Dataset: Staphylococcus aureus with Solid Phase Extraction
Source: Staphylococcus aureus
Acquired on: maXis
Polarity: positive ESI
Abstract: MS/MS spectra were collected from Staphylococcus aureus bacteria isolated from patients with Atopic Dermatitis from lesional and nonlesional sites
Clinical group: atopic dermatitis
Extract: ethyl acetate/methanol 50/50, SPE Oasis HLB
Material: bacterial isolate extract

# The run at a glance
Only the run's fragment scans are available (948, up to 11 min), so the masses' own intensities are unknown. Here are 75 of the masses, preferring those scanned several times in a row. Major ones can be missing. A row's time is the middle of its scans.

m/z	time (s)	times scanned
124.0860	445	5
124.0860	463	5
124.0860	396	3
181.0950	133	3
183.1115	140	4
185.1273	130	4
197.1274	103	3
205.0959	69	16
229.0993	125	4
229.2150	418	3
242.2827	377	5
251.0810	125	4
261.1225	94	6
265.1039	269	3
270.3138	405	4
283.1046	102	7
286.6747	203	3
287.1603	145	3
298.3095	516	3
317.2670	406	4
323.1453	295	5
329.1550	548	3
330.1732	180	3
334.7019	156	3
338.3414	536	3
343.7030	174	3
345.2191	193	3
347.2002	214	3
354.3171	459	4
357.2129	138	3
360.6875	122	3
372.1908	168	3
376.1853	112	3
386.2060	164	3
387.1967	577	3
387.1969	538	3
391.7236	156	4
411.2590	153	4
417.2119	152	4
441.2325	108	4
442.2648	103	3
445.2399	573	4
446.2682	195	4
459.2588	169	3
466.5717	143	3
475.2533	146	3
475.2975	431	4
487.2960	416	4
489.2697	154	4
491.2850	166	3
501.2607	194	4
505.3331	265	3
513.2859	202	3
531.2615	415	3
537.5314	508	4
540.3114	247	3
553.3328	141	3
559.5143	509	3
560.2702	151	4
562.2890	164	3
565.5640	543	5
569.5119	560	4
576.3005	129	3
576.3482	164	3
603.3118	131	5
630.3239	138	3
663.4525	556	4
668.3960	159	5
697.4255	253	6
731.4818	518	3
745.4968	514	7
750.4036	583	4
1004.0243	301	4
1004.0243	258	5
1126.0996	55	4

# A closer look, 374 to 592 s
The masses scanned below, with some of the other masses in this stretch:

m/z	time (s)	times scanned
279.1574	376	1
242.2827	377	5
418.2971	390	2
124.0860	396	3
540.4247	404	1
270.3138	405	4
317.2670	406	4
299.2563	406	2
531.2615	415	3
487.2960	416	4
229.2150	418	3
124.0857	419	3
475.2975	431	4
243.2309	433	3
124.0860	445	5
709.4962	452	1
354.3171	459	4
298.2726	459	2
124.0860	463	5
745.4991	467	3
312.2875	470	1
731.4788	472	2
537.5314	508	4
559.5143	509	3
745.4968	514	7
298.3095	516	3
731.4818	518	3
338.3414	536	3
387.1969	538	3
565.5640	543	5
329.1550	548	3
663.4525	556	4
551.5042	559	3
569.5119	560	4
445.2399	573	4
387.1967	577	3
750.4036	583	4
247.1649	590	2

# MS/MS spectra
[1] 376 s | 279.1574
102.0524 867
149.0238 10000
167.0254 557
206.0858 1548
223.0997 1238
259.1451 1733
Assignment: C16H23O4+; most likely C16H22O4 as [M+H]+. No structure assigned. Estimated probability 0.95.
Peak formulas, by exact mass: 149.0238 C8H5O3+ (C8H18O lost)
Chance of each structure for C16H22O4 [M+H]+: Dibutyl phthalate, CCCCOC(=O)c1ccccc1C(=O)OCCCC 0.34; Diisobutyl phthalate, CC(C)COC(=O)c1ccccc1C(=O)OCC(C)C 0.05; Octyl hydrogen phthalate, CCCCCCCCOC(=O)c1ccccc1C(=O)O 0.03; not listed 0.58

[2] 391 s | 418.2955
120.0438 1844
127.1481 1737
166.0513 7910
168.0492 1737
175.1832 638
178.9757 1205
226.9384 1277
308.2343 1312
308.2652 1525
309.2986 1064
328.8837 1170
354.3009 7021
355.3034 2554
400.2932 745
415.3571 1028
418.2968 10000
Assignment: Best ion formula, uncertain: C22H44NO4S+. Estimated probability 0.53.
Peak formulas, by exact mass: 120.0438 C7H6NO+; 127.1481 C9H19+; 166.0513 C5H12NO3S+; 354.3009 C21H40NO3+ (CH4OS lost); 418.2968 precursor

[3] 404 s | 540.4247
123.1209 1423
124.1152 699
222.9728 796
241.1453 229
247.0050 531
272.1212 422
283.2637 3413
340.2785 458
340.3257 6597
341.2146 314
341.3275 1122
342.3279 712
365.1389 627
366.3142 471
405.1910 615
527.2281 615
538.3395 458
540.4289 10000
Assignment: Best ion formula, uncertain: C31H58NO6+. This scan alone may not settle the call.

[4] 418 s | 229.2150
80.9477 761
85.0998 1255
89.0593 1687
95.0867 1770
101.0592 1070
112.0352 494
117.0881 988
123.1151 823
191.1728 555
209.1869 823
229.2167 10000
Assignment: C14H29O2+; most likely C14H28O2 as [M+H]+. No structure assigned. Estimated probability 0.96.
Peak formulas, by exact mass: 85.0998 C6H13+ (C8H16O2 lost); 95.0867 C7H11+; 101.0592 C5H9O2+ (C9H20 lost); 123.1151 C9H15+; 229.2167 precursor

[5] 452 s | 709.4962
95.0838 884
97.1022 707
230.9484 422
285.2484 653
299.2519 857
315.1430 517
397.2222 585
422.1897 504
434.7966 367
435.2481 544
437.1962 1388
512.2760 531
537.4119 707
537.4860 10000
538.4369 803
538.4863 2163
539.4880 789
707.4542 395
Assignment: C37H74O10P+; most likely C37H73O10P as [M+H]+. No structure assigned. Estimated probability 0.97. Likely class: Glycerophospholipids.
Peak formulas, by exact mass: 95.0838 C7H11+; 97.1022 C7H13+; 315.1430 C15H23O7+; 435.2481 C21H40O7P+; 537.4860 C34H65O4+ (C3H9O6P lost)

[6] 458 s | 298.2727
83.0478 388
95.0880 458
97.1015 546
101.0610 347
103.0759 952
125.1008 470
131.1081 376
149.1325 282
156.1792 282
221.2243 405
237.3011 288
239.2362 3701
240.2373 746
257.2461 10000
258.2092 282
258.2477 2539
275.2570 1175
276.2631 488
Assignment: Ion formula C18H36NO2+; adduct and structure open. Estimated probability 0.95.
Peak formulas, by exact mass: 97.1015 C7H13+; 103.0759 C5H11O2+ (C13H25N lost); 221.2243 C16H29+ (C2H7NO2 lost); 239.2362 C16H31O+ (C2H5NO lost); 257.2461 C16H33O2+ (C2H3N lost)

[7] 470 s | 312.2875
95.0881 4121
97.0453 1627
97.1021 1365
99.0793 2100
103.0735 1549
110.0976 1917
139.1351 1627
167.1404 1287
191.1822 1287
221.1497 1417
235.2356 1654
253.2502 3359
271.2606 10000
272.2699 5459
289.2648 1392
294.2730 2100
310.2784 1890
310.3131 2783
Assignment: Best ion formula, uncertain: C19H38NO2+. Estimated probability 0.62.
Peak formulas, by exact mass: 97.1021 C7H13+; 99.0793 C6H11O+; 103.0735 C5H11O2+; 110.0976 C7H12N+; 253.2502 C17H33O+ (C2H5NO lost); 271.2606 C17H35O2+ (C2H3N lost)

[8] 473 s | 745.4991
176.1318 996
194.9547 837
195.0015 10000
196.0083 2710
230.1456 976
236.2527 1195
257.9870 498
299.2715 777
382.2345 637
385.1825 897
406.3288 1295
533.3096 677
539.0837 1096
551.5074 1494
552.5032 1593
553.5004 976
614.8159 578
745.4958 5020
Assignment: Best ion formula, uncertain: C38H75NaO10P+.
Peak formulas, by exact mass: 195.0015 C3H9NaO6P+; 551.5074 C35H67O4+ (C3H8NaO6P lost); 745.4958 precursor

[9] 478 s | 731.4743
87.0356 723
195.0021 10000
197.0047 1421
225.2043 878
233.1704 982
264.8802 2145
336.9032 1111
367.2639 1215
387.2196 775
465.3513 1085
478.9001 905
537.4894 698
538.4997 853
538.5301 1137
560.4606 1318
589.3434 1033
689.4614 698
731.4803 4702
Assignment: Best ion formula, uncertain: C37H73NaO10P+.
Peak formulas, by exact mass: 195.0021 C3H9NaO6P+; 589.3434 C28H55NaO9P+ (C9H18O lost); 731.4803 precursor

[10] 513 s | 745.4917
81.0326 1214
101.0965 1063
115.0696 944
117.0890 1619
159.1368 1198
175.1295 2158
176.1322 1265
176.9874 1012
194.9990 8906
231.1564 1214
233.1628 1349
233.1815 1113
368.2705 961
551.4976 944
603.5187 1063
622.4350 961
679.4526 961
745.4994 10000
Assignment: Best ion formula, uncertain: C38H75NaO10P+. This scan alone may not settle the call. Estimated probability 0.80.
Peak formulas, by exact mass: 101.0965 C6H13O+; 117.0890 C6H13O2+; 159.1368 C9H19O2+; 231.1564 C12H23O4+; 745.4994 precursor

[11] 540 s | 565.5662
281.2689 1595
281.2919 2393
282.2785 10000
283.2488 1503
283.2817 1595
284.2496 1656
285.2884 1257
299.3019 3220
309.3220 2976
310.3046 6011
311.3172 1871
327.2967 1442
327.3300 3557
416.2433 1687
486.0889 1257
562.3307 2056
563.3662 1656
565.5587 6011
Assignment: C36H73N2O2+; most likely C36H72N2O2 as [M+H]+. No structure assigned. Estimated probability 0.95.
Peak formulas, by exact mass: 281.2919 C18H37N2+; 282.2785 C18H36NO+; 285.2884 C17H37N2O+; 299.3019 C18H39N2O+; 309.3220 C20H41N2+; 327.2967 C19H39N2O2+; 565.5587 precursor
Chance of each structure for C36H72N2O2 [M+H]+: N-[2-(hexadecanoylamino)ethyl]octadecanamide, CCCCCCCCCCCCCCCCCC(=O)NCCNC(=O)CCCCCCCCCCCCCCC 0.55; not listed 0.45

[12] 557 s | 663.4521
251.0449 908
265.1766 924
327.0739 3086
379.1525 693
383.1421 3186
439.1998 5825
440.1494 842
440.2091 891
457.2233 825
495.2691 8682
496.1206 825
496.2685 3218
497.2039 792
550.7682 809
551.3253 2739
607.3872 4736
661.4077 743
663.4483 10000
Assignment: [M+H]+ of C42H63O4P. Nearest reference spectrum Tris(2,4-di-tert-butylphenyl)phosphate, CC(C)(C)c1ccc(OP(=O)(Oc2ccc(C(C)(C)C)cc2C(C)(C)C)Oc2ccc(C(C)(C)C)cc2C(C)(C)C)c(C(C)(C)C)c1; the fit is partial, so an isomer is as likely.
Peak formulas, by exact mass: 327.0739 C18H16O4P+; 383.1421 C22H24O4P+; 439.1998 C26H32O4P+; 495.2691 C30H40O4P+ (C12H24 lost); 551.3253 C34H48O4P+ (C8H16 lost); 607.3872 C38H56O4P+ (C4H8 lost); 663.4483 precursor

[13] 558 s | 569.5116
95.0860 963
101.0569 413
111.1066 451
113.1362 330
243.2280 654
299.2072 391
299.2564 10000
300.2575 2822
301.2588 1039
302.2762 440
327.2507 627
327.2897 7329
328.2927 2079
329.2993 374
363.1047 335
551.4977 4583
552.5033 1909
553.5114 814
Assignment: Ion formula C35H69O5+; adduct and structure open. Estimated probability 1.00.
Peak formulas, by exact mass: 95.0860 C7H11+; 299.2564 C18H35O3+; 327.2507 C19H35O4+; 327.2897 C20H39O3+; 551.4977 C35H67O4+ (H2O lost)

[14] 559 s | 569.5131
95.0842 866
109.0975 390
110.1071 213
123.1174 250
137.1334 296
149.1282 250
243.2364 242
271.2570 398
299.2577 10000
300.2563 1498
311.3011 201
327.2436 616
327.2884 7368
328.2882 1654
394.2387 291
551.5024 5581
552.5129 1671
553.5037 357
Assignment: Ion formula C35H69O5+; adduct and structure open. Estimated probability 1.00.
Peak formulas, by exact mass: 95.0842 C7H11+; 299.2577 C18H35O3+; 327.2884 C20H39O3+; 551.5024 C35H67O4+ (H2O lost)

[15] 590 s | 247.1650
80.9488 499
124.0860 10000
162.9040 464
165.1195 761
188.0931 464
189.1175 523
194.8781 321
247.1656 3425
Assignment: Ion formula C12H19N6+; adduct and structure open. Estimated probability 0.92.
Peak formulas, by exact mass: 124.0860 C6H10N3+ (C6H9N3 lost); 188.0931 C9H10N5+ (C3H9N lost); 247.1656 precursor

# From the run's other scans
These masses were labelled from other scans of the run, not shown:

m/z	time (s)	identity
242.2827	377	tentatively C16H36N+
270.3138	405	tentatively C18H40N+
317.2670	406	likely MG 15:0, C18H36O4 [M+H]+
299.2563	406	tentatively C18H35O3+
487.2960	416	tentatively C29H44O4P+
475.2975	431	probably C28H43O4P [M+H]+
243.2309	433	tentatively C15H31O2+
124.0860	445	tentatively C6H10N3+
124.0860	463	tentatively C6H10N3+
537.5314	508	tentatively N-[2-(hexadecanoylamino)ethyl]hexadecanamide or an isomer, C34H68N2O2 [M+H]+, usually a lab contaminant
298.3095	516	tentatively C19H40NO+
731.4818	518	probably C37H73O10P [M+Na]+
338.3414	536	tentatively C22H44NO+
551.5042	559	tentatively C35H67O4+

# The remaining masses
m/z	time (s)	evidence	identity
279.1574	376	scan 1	probably C16H22O4 [M+H]+
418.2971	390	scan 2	tentatively C22H44NO4S+
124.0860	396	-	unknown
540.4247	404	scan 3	tentatively C31H58NO6+
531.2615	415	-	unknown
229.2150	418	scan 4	probably C14H28O2 [M+H]+
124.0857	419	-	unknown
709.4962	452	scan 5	probably C37H73O10P [M+H]+
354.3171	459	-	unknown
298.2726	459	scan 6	C18H36NO2+
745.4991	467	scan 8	tentatively C38H75NaO10P+
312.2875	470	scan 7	tentatively C19H38NO2+
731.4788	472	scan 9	tentatively C37H73NaO10P+
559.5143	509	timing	probably [M+Na]+ of the molecule that gives 537.5314 (tentatively N-[2-(hexadecanoylamino)ethyl]hexadecanamide or an isomer), usually a lab contaminant
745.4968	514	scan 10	tentatively C38H75NaO10P+
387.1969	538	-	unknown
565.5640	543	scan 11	probably C36H72N2O2 [M+H]+
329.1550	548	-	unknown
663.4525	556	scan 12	tentatively Tris(2,4-di-tert-butylphenyl)phosphate or an isomer, C42H63O4P [M+H]+, usually a lab contaminant
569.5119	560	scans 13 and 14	C35H69O5+
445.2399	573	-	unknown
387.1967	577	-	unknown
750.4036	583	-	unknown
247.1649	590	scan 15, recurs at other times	C12H19N6+ (perhaps background, or a peak's tail)

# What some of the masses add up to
- At 508 s, 2 masses probably come from one molecule, tentatively N-[2-(hexadecanoylamino)ethyl]hexadecanamide or an isomer (C34H68N2O2), usually a lab contaminant: 537.5314 [M+H]+ and 559.5143 [M+Na]+.